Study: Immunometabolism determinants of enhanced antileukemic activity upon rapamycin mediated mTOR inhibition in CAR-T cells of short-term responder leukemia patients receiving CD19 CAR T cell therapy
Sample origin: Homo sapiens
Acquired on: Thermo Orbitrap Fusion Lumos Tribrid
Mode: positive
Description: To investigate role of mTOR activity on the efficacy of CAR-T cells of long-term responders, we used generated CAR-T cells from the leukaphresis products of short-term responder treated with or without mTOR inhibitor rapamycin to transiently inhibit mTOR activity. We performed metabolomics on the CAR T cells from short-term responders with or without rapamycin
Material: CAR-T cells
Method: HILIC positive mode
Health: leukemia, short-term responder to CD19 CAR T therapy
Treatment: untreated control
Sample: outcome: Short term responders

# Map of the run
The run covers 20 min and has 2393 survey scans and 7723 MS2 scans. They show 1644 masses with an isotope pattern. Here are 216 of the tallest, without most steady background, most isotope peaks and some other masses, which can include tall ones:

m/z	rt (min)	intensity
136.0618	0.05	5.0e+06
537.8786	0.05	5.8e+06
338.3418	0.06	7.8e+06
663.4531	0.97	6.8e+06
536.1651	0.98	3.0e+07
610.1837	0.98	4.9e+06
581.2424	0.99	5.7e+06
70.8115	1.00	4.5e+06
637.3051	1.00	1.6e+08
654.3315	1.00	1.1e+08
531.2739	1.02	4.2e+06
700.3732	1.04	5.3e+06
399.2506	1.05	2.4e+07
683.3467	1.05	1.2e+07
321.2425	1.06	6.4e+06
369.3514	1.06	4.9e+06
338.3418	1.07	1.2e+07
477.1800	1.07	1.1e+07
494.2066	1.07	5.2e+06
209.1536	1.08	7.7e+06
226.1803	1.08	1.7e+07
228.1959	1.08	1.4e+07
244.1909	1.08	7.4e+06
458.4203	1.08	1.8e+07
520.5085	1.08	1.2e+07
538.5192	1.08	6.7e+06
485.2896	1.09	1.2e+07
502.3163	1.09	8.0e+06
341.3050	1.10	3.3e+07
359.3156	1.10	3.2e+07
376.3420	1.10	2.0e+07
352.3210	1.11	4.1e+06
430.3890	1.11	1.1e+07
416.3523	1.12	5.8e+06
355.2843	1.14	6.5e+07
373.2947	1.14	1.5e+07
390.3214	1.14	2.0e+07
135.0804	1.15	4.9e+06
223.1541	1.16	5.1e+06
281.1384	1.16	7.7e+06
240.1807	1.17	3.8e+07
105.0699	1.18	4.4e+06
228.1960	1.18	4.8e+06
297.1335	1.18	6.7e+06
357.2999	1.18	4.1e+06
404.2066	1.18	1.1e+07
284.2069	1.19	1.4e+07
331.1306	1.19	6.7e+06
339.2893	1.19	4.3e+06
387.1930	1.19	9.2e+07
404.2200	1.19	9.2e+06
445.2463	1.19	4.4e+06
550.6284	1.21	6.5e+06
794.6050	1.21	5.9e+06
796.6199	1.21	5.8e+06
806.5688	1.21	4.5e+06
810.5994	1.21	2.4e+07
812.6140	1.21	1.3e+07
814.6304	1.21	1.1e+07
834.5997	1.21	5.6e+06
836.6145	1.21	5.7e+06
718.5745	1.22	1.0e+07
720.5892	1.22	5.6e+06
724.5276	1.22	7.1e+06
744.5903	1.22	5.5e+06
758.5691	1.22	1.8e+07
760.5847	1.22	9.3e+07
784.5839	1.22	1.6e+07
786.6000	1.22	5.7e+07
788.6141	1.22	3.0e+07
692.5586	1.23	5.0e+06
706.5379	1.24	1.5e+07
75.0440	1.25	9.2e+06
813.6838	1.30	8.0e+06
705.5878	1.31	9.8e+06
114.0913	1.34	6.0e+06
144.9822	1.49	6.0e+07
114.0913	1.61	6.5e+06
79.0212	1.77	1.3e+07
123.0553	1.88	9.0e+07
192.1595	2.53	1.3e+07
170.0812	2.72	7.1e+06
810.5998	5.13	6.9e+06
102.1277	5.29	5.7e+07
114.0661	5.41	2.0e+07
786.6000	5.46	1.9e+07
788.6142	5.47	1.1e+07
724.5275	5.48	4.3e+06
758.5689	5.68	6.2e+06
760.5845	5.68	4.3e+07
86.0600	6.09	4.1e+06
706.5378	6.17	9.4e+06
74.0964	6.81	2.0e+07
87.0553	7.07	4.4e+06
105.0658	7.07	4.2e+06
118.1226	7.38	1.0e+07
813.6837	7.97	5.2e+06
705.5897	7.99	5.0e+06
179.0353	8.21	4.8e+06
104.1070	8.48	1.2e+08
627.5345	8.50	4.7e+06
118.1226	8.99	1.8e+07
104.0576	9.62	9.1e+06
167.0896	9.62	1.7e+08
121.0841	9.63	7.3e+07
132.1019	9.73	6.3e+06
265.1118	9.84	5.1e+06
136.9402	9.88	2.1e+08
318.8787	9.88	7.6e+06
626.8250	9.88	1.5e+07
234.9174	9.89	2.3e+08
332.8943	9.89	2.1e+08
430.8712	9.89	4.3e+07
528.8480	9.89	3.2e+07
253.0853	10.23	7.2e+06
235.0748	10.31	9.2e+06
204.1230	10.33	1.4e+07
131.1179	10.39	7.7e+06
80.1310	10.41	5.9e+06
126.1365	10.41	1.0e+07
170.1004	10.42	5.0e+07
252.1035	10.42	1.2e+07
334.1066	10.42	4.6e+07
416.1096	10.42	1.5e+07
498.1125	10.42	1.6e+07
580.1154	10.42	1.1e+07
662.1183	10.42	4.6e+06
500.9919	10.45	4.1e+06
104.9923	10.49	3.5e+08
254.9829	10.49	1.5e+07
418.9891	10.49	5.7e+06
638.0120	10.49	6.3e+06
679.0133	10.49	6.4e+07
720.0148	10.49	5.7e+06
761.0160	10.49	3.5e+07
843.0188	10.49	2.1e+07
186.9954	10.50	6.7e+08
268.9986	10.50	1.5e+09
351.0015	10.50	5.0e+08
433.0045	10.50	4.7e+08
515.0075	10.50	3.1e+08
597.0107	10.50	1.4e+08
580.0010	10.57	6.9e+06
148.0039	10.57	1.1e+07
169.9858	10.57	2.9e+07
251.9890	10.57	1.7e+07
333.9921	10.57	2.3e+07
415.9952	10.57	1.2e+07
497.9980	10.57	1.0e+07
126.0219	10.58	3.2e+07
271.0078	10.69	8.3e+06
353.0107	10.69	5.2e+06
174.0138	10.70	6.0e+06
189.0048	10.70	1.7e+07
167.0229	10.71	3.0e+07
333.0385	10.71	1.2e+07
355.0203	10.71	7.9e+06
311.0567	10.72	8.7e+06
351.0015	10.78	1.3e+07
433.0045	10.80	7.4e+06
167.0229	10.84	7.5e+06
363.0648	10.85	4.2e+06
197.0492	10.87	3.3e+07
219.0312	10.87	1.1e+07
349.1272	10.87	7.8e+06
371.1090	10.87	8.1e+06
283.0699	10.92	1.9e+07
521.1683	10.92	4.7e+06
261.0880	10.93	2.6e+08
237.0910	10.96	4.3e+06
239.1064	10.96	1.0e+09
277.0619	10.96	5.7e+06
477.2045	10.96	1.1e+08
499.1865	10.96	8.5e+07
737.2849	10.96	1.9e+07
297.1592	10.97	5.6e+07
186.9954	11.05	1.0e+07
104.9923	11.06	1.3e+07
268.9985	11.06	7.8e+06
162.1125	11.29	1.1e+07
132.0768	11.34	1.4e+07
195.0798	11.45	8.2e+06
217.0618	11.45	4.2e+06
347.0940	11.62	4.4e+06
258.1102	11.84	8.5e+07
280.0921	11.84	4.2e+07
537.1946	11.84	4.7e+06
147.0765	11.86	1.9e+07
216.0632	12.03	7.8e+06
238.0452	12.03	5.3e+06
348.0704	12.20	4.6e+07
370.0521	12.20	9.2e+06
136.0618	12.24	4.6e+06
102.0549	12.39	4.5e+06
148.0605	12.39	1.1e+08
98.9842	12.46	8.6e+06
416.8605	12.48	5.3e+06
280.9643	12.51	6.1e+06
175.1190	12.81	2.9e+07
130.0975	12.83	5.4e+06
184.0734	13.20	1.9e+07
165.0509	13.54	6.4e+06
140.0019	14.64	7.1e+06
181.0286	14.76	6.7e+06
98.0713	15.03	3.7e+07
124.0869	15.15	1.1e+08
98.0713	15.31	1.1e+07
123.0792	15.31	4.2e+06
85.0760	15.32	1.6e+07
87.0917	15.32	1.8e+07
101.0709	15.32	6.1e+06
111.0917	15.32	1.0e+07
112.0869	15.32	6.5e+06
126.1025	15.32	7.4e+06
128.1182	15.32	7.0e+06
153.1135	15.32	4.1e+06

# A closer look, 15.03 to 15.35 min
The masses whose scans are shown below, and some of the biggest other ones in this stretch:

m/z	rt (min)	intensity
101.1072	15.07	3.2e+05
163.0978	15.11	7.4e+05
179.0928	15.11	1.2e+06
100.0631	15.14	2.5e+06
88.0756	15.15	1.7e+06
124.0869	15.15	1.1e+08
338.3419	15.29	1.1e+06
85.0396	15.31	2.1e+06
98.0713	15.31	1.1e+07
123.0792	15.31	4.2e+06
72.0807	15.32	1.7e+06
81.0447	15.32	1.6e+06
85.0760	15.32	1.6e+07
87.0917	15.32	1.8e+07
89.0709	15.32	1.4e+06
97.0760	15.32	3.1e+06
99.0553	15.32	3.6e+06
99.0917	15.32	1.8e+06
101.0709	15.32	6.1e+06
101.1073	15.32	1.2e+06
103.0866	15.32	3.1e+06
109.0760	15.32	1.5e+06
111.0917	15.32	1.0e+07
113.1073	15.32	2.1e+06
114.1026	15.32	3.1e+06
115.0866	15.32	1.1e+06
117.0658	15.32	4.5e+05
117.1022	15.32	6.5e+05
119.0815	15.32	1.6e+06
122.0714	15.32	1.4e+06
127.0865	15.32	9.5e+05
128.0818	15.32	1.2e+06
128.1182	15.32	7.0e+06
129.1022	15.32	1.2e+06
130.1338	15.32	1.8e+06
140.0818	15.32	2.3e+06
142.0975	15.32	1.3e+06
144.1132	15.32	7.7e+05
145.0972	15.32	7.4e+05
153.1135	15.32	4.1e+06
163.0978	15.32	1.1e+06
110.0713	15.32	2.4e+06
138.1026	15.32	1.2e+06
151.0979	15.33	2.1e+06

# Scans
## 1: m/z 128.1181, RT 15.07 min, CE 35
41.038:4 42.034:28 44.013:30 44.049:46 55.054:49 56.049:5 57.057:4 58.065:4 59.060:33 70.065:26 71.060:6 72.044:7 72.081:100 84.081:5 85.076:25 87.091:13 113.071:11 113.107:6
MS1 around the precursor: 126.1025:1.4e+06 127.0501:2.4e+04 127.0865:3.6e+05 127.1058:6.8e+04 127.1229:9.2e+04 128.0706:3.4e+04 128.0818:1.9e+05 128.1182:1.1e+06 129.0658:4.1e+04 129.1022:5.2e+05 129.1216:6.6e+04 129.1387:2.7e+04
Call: Ion formula C6H14N3+; adduct and structure open.
Peak assignments: 41.038 C3H5+ (C3H9N3 lost); 42.034 C2H4N+ (C4H10N2 lost); 44.049 C2H6N+ (C4H8N2 lost); 55.054 C4H7+ (C2H7N3 lost); 56.049 C3H6N+ (C3H8N2 lost); 58.065 C3H8N+ (C3H6N2 lost); 59.060 C2H7N2+ (C4H7N lost); 70.065 C4H8N+ (C2H6N2 lost); 71.060 C3H7N2+ (C3H7N lost); 72.081 C4H10N+ (C2H4N2 lost); 84.081 C5H10N+ (CH4N2 lost); 85.076 C4H9N2+ (C2H5N lost); 87.091 C4H11N2+ (C2H3N lost)
Possible structures for C6H13N3 [M+H]+ (probability): 5-methyl-3-propan-2-yl-2,3-dihydro-1H-1,2,4-triazole, CC1=NC(C(C)C)NN1: 0.16; CC1=NC(C)C(C)NN1 (in silico): 0.09; none of these: 0.75

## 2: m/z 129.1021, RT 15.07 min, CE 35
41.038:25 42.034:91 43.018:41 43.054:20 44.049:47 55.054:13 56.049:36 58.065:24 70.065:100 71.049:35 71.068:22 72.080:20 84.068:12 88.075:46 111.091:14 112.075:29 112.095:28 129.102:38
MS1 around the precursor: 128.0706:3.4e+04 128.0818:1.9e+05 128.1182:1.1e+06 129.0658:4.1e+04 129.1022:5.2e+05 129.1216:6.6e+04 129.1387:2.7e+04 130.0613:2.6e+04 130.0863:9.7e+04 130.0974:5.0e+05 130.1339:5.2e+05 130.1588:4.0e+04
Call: Ion formula C6H13N2O+; adduct and structure open.
Peak assignments: 41.038 C3H5+ (C3H8N2O lost); 42.034 C2H4N+ (C4H9NO lost); 43.018 C2H3O+ (C4H10N2 lost); 43.054 C3H7+ (C3H6N2O lost); 44.049 C2H6N+ (C4H7NO lost); 55.054 C4H7+ (C2H6N2O lost); 56.049 C3H6N+ (C3H7NO lost); 58.065 C3H8N+ (C3H5NO lost); 70.065 C4H8N+ (C2H5NO lost); 71.049 C4H7O+ (C2H6N2 lost); 72.080 C4H10N+ (C2H3NO lost); 88.075 C4H10NO+ (C2H3N lost); 111.091 C6H11N2+ (H2O lost); 112.075 C6H10NO+ (NH3 lost); 129.102 C6H13N2O+ (precursor)

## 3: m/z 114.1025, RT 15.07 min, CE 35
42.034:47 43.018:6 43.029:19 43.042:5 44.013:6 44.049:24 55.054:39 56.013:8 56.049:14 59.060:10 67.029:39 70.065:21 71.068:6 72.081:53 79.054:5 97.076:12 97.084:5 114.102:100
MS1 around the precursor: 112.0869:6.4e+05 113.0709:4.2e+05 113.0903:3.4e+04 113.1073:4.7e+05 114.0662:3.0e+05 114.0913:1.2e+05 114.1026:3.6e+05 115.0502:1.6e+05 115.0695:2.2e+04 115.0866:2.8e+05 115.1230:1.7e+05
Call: Likely formula C5H11N3 ([M+H]+, ion C5H12N3+).
Peak assignments: 42.034 C2H4N+ (C3H8N2 lost); 44.049 C2H6N+ (C3H6N2 lost); 55.054 C4H7+ (CH5N3 lost); 56.049 C3H6N+ (C2H6N2 lost); 59.060 C2H7N2+ (C3H5N lost); 70.065 C4H8N+ (CH4N2 lost); 72.081 C4H10N+ (CH2N2 lost); 97.076 C5H9N2+ (NH3 lost); 114.102 C5H12N3+ (precursor)
Possible structures for C5H11N3 [M+H]+ (probability): 4,5-dimethyl-4,5-dihydro-1H-imidazol-2-amine, CC1N=C(N)NC1C: 0.44; 6-methyl-1,4,5,6-tetrahydropyrimidin-2-amine, CC1CCN=C(N)N1: 0.04; none of these: 0.52

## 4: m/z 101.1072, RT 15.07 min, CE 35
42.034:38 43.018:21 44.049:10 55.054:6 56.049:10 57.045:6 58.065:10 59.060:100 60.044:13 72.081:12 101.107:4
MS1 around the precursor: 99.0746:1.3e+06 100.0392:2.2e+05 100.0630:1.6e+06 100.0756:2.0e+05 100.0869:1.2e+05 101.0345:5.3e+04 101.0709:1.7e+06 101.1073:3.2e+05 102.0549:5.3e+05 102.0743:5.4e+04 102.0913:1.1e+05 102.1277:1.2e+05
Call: Likely formula C5H12N2 ([M+H]+, ion C5H13N2+).
Peak assignments: 42.034 C2H4N+ (C3H9N lost); 44.049 C2H6N+ (C3H7N lost); 55.054 C4H7+ (CH6N2 lost); 56.049 C3H6N+ (C2H7N lost); 57.045 C2H5N2+ (C3H8 lost); 58.065 C3H8N+ (C2H5N lost); 59.060 C2H7N2+ (C3H6 lost); 72.081 C4H10N+ (CH3N lost); 101.107 C5H13N2+ (precursor)

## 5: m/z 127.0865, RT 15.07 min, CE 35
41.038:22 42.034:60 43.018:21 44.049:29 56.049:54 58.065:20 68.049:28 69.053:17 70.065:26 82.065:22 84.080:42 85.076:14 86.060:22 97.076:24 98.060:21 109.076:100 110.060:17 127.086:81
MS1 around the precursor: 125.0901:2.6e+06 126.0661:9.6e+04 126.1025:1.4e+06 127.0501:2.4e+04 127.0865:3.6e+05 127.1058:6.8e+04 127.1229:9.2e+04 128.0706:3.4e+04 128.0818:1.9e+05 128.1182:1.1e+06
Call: Likely formula C6H10N2O ([M+H]+, ion C6H11N2O+).
Peak assignments: 41.038 C3H5+ (C3H6N2O lost); 42.034 C2H4N+ (C4H7NO lost); 43.018 C2H3O+ (C4H8N2 lost); 44.049 C2H6N+ (C4H5NO lost); 56.049 C3H6N+ (C3H5NO lost); 58.065 C3H8N+ (C3H3NO lost); 68.049 C4H6N+ (C2H5NO lost); 70.065 C4H8N+ (C2H3NO lost); 82.065 C5H8N+ (CH3NO lost); 84.080 C5H10N+ (HNCO lost); 85.076 C4H9N2+ (C2H2O lost); 86.060 C4H8NO+ (C2H3N lost); 97.076 C5H9N2+ (CH2O lost); 98.060 C5H8NO+ (CH3N lost); 109.076 C6H9N2+ (H2O lost); 110.060 C6H8NO+ (NH3 lost); 127.086 C6H11N2O+ (precursor)

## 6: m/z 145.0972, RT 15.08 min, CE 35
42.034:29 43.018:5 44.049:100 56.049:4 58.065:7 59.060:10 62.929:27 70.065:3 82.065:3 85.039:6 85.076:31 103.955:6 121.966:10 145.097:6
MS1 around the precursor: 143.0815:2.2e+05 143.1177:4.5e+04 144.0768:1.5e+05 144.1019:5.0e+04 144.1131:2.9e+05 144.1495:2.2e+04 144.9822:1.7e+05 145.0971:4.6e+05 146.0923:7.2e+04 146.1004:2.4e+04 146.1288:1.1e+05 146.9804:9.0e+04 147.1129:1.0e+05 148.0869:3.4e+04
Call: Likely formula C6H12N2O2 ([M+H]+, ion C6H13N2O2+).
Peak assignments: 42.034 C2H4N+; 43.018 C2H3O+; 44.049 C2H6N+; 58.065 C3H8N+ (C3H5NO2 lost); 59.060 C2H7N2+ (C4H6O2 lost); 85.039 C3H5N2O+ (C3H8O lost); 85.076 C4H9N2+ (C2H4O2 lost); 145.097 C6H13N2O2+ (precursor)

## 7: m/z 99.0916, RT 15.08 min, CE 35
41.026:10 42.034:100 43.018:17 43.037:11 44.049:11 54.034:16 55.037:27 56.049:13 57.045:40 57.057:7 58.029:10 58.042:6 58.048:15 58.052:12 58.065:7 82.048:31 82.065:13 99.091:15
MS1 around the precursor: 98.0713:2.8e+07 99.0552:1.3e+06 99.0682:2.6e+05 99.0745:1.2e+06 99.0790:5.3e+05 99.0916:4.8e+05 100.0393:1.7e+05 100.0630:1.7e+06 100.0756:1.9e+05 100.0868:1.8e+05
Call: Ion formula C5H11N2+; adduct and structure open.
Peak assignments: 42.034 C2H4N+ (C3H7N lost); 44.049 C2H6N+ (C3H5N lost); 54.034 C3H4N+ (C2H7N lost); 56.049 C3H6N+ (C2H5N lost); 57.045 C2H5N2+ (C3H6 lost); 58.065 C3H8N+ (C2H3N lost); 82.065 C5H8N+ (NH3 lost); 99.091 C5H11N2+ (precursor)

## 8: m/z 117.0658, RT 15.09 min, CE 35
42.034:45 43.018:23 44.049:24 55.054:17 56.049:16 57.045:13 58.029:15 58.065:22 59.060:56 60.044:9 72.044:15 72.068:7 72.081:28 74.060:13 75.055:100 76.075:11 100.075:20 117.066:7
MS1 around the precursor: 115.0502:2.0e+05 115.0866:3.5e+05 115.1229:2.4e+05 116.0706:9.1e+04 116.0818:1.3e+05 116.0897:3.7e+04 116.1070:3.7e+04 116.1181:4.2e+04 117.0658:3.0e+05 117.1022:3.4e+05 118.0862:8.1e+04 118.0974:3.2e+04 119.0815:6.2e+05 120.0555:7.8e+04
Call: Likely formula C4H8N2O2 ([M+H]+, ion C4H9N2O2+).
Peak assignments: 42.034 C2H4N+ (C2H5NO2 lost); 43.018 C2H3O+ (C2H6N2O lost); 44.049 C2H6N+ (C2H3NO2 lost); 56.049 C3H6N+ (CH3NO2 lost); 57.045 C2H5N2+ (C2H4O2 lost); 58.029 C2H4NO+ (C2H5NO lost); 58.065 C3H8N+ (CHNO2 lost); 59.060 C2H7N2+ (C2H2O2 lost); 60.044 C2H6NO+ (C2H3NO lost); 72.044 C3H6NO+ (CH3NO lost); 74.060 C3H8NO+ (HNCO lost); 75.055 C2H7N2O+ (C2H2O lost); 117.066 C4H9N2O2+ (precursor)

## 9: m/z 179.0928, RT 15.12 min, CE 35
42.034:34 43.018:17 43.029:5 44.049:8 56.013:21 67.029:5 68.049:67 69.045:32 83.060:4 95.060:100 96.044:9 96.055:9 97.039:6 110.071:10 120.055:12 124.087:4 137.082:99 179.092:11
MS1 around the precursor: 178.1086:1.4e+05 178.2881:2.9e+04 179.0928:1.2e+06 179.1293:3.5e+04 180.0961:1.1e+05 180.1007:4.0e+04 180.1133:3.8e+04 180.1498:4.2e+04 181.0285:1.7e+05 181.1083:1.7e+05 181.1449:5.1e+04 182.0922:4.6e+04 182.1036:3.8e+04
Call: Ion formula C8H11N4O+; adduct and structure open.
Peak assignments: 42.034 C2H4N+; 43.018 C2H3O+; 44.049 C2H6N+; 56.013 C2H2NO+; 67.029 C3H3N2+; 68.049 C4H6N+; 69.045 C3H5N2+; 83.060 C4H7N2+ (C4H4N2O lost); 95.060 C5H7N2+ (C3H4N2O lost); 96.044 C5H6NO+ (C3H5N3 lost); 96.055 C4H6N3+ (C4H5NO lost); 97.039 C4H5N2O+ (C4H6N2 lost); 110.071 C5H8N3+ (C3H3NO lost); 120.055 C6H6N3+ (C2H5NO lost); 124.087 C6H10N3+ (C2HNO lost); 137.082 C6H9N4+ (C2H2O lost); 179.092 C8H11N4O+ (precursor)

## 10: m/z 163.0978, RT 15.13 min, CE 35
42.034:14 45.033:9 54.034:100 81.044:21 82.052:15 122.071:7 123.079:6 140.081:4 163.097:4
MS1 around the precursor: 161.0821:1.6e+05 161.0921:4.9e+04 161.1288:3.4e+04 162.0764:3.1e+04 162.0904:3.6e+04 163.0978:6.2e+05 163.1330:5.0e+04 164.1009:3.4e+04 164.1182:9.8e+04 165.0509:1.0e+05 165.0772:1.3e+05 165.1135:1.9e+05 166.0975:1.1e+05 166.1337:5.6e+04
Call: Ion formula C8H11N4+; adduct and structure open.
Peak assignments: 42.034 C2H4N+; 54.034 C3H4N+; 81.044 C4H5N2+ (C4H6N2 lost); 122.071 C6H8N3+ (C2H3N lost); 163.097 C8H11N4+ (precursor)

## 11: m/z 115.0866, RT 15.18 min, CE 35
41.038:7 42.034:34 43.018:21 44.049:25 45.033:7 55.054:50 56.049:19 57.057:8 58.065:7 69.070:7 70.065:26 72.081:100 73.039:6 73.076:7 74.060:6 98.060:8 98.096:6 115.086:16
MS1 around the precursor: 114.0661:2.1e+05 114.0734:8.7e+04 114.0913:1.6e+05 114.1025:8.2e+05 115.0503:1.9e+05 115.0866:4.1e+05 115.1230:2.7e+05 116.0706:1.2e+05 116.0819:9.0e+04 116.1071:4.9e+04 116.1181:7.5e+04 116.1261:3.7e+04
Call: Likely formula C5H10N2O ([M+H]+, ion C5H11N2O+).
Peak assignments: 41.038 C3H5+ (C2H6N2O lost); 42.034 C2H4N+ (C3H7NO lost); 43.018 C2H3O+ (C3H8N2 lost); 44.049 C2H6N+ (C3H5NO lost); 45.033 C2H5O+ (C3H6N2 lost); 55.054 C4H7+ (CH4N2O lost); 56.049 C3H6N+ (C2H5NO lost); 58.065 C3H8N+ (C2H3NO lost); 70.065 C4H8N+ (CH3NO lost); 72.081 C4H10N+ (HNCO lost); 73.039 C2H5N2O+ (C3H6 lost); 73.076 C3H9N2+ (C2H2O lost); 74.060 C3H8NO+ (C2H3N lost); 98.060 C5H8NO+ (NH3 lost); 115.086 C5H11N2O+ (precursor)

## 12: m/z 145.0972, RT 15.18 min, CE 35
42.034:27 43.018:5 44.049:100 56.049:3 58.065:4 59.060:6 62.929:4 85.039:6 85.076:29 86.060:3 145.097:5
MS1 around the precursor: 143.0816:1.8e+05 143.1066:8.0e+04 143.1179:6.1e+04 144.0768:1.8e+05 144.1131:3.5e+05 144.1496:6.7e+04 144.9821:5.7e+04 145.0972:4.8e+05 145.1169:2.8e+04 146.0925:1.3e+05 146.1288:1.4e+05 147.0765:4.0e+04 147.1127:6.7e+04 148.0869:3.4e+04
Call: Ion formula C6H13N2O2+; adduct and structure open.
Peak assignments: 42.034 C2H4N+; 43.018 C2H3O+; 44.049 C2H6N+; 59.060 C2H7N2+ (C4H6O2 lost); 85.039 C3H5N2O+ (C3H8O lost); 85.076 C4H9N2+ (C2H4O2 lost); 145.097 C6H13N2O2+ (precursor)

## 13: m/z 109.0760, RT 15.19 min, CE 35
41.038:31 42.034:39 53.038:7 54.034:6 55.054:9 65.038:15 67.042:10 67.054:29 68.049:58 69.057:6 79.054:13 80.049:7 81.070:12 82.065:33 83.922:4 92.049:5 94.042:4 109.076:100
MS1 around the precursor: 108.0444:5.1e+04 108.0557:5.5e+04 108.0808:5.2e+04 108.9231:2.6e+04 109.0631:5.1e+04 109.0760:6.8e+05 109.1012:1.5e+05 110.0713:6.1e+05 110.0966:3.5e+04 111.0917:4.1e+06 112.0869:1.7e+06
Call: Comes out with scan 5, and the two masses fit one molecule, C6H10N2O, as [M+H]+ there and [M+H-H2O]+ here. So this ion is probably C6H9N2+.
Peak assignments: 41.038 C3H5+ (C3H4N2 lost); 42.034 C2H4N+ (C4H5N lost); 53.038 C4H5+ (C2H4N2 lost); 54.034 C3H4N+ (C3H5N lost); 55.054 C4H7+ (C2H2N2 lost); 65.038 C5H5+ (CH4N2 lost); 67.054 C5H7+ (CH2N2 lost); 68.049 C4H6N+ (C2H3N lost); 80.049 C5H6N+ (CH3N lost); 82.065 C5H8N+ (HCN lost); 92.049 C6H6N+ (NH3 lost); 109.076 C6H9N2+ (precursor)

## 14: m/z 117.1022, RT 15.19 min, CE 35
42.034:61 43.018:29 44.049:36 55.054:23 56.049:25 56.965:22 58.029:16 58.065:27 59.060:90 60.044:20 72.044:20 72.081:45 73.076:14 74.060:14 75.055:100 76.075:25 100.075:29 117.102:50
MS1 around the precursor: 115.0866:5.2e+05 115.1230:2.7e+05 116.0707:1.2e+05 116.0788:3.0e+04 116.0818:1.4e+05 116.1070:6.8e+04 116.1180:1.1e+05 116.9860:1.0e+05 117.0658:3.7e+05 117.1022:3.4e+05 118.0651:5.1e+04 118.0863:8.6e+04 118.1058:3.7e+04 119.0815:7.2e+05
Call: Ion formula C5H13N2O+; adduct and structure open.
Peak assignments: 42.034 C2H4N+ (C3H9NO lost); 43.018 C2H3O+ (C3H10N2 lost); 44.049 C2H6N+ (C3H7NO lost); 55.054 C4H7+ (CH6N2O lost); 56.049 C3H6N+ (C2H7NO lost); 58.029 C2H4NO+ (C3H9N lost); 58.065 C3H8N+ (C2H5NO lost); 59.060 C2H7N2+ (C3H6O lost); 60.044 C2H6NO+ (C3H7N lost); 72.044 C3H6NO+ (C2H7N lost); 72.081 C4H10N+ (CH3NO lost); 73.076 C3H9N2+ (C2H4O lost); 74.060 C3H8NO+ (C2H5N lost); 75.055 C2H7N2O+ (C3H6 lost); 76.075 C3H10NO+ (C2H3N lost); 100.075 C5H10NO+ (NH3 lost); 117.102 C5H13N2O+ (precursor)

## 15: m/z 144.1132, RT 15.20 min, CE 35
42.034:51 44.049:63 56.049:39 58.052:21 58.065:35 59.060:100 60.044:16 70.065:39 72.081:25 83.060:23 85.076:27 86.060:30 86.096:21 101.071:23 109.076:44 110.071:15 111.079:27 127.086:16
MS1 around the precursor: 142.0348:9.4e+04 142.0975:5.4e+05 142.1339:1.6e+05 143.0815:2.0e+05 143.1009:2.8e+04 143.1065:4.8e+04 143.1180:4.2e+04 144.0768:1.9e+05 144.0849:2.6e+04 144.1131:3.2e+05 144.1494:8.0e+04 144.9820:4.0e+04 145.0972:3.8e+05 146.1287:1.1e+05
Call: Appears at about the same time as scan 5, and the two masses fit one molecule, C6H10N2O, as [M+H]+ there and [M+NH4]+ here. So this ion is probably C6H14N3O+.
Peak assignments: 42.034 C2H4N+; 44.049 C2H6N+; 56.049 C3H6N+ (C3H8N2O lost); 58.065 C3H8N+ (C3H6N2O lost); 59.060 C2H7N2+ (C4H7NO lost); 60.044 C2H6NO+ (C4H8N2 lost); 70.065 C4H8N+ (C2H6N2O lost); 72.081 C4H10N+ (C2H4N2O lost); 83.060 C4H7N2+ (C2H7NO lost); 85.076 C4H9N2+ (C2H5NO lost); 86.060 C4H8NO+ (C2H6N2 lost); 86.096 C5H12N+ (CH2N2O lost); 101.071 C4H9N2O+ (C2H5N lost); 109.076 C6H9N2+ (H2O + NH3 lost); 110.071 C5H8N3+; 127.086 C6H11N2O+ (NH3 lost)

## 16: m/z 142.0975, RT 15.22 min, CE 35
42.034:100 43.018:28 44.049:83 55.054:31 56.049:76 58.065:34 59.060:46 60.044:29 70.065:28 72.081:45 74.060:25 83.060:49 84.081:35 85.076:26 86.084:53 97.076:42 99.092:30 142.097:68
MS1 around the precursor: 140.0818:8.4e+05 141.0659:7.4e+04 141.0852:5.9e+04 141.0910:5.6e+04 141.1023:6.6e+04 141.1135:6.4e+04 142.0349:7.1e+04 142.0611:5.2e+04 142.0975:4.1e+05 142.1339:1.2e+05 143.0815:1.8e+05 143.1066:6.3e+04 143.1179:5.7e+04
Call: Ion formula C6H12N3O+; adduct and structure open.
Peak assignments: 42.034 C2H4N+; 43.018 C2H3O+ (C4H9N3 lost); 44.049 C2H6N+ (C4H6N2O lost); 55.054 C4H7+ (C2H5N3O lost); 56.049 C3H6N+ (C3H6N2O lost); 58.065 C3H8N+ (C3H4N2O lost); 59.060 C2H7N2+ (C4H5NO lost); 60.044 C2H6NO+ (C4H6N2 lost); 70.065 C4H8N+ (C2H4N2O lost); 72.081 C4H10N+ (C2H2N2O lost); 74.060 C3H8NO+ (C3H4N2 lost); 83.060 C4H7N2+ (C2H5NO lost); 84.081 C5H10N+ (CH2N2O lost); 85.076 C4H9N2+ (C2H3NO lost); 97.076 C5H9N2+ (CH3NO lost); 99.092 C5H11N2+ (HNCO lost); 142.097 C6H12N3O+ (precursor)

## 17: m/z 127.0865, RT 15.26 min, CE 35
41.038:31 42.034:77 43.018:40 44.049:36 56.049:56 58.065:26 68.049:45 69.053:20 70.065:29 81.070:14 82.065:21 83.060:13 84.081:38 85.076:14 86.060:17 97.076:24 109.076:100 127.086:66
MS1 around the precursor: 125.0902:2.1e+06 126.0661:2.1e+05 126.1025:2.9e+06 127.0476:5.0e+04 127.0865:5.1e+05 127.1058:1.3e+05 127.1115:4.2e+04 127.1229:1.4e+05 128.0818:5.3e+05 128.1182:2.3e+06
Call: Ion formula C6H11N2O+; adduct and structure open.
Peak assignments: 41.038 C3H5+ (C3H6N2O lost); 42.034 C2H4N+ (C4H7NO lost); 43.018 C2H3O+ (C4H8N2 lost); 44.049 C2H6N+ (C4H5NO lost); 56.049 C3H6N+ (C3H5NO lost); 58.065 C3H8N+ (C3H3NO lost); 68.049 C4H6N+ (C2H5NO lost); 70.065 C4H8N+ (C2H3NO lost); 82.065 C5H8N+ (CH3NO lost); 83.060 C4H7N2+ (C2H4O lost); 84.081 C5H10N+ (HNCO lost); 85.076 C4H9N2+ (C2H2O lost); 86.060 C4H8NO+ (C2H3N lost); 97.076 C5H9N2+ (CH2O lost); 109.076 C6H9N2+ (H2O lost); 127.086 C6H11N2O+ (precursor)

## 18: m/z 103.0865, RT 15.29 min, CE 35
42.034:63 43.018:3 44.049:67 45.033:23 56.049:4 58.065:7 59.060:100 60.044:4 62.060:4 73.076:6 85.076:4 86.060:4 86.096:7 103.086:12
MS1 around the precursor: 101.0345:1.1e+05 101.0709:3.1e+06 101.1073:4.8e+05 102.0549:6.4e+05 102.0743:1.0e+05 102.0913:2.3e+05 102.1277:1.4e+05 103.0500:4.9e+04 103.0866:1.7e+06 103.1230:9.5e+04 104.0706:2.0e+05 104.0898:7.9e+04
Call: Likely formula C4H10N2O ([M+H]+, ion C4H11N2O+).
Peak assignments: 42.034 C2H4N+ (C2H7NO lost); 44.049 C2H6N+ (C2H5NO lost); 45.033 C2H5O+ (C2H6N2 lost); 56.049 C3H6N+ (CH5NO lost); 58.065 C3H8N+ (CH3NO lost); 59.060 C2H7N2+ (C2H4O lost); 73.076 C3H9N2+ (CH2O lost); 85.076 C4H9N2+ (H2O lost); 86.060 C4H8NO+ (NH3 lost); 103.086 C4H11N2O+ (precursor)
Possible structures for C4H10N2O [M+H]+ (probability): N'-(2-hydroxyethyl)ethanimidamide, CC(N)=NCCO: 0.21; 2-(2-aminoethylideneamino)ethanol, NCC=NCCO: 0.04; none of these: 0.75

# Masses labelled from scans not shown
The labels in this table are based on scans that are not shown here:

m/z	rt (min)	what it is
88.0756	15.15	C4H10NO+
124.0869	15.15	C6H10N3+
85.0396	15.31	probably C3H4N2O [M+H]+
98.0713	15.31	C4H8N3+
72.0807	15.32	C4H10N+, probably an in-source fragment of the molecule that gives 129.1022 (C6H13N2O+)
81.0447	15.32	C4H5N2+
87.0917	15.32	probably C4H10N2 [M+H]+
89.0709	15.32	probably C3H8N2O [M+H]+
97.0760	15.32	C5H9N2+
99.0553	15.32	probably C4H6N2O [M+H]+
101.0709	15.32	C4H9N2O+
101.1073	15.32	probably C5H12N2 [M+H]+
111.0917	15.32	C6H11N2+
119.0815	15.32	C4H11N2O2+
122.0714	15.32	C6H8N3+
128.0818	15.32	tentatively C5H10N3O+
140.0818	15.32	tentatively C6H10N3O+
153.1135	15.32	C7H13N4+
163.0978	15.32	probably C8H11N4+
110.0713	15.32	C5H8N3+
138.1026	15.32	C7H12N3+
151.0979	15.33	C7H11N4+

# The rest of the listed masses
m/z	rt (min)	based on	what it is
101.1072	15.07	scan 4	probably C5H12N2 [M+H]+
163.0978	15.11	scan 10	C8H11N4+
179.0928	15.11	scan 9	C8H11N4O+
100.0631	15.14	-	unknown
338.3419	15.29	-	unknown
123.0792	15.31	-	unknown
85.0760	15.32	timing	probably [M+H-H2O]+ of the molecule that gives 103.0866 (C4H10N2O)
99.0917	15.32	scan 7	C5H11N2+
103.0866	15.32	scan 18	probably C4H10N2O [M+H]+
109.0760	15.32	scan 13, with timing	probably [M+H-H2O]+ of the molecule that gives 144.1132 (C6H10N2O)
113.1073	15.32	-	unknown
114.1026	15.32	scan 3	probably C5H11N3 [M+H]+
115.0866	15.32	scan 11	probably C5H10N2O [M+H]+
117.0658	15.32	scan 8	probably C4H8N2O2 [M+H]+
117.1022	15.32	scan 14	C5H13N2O+
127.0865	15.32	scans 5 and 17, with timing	probably [M+H]+ of the molecule that gives 144.1132 (C6H10N2O)
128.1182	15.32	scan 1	C6H14N3+
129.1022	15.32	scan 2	C6H13N2O+
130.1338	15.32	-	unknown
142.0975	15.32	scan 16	C6H12N3O+
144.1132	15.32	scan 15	C6H14N3O+, which with 127.0865 and 109.0760 fits [M+NH4]+ of C6H10N2O
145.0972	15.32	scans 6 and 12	probably C6H12N2O2 [M+H]+

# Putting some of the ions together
- At 15.32 min, 2 masses probably come from one molecule, C4H10N2O: 103.0866 [M+H]+ and 85.0760 [M+H-H2O]+.
- At 15.32 min, 3 masses probably come from one molecule, C6H10N2O: 144.1132 [M+NH4]+, 127.0865 [M+H]+ and 109.0760 [M+H-H2O]+.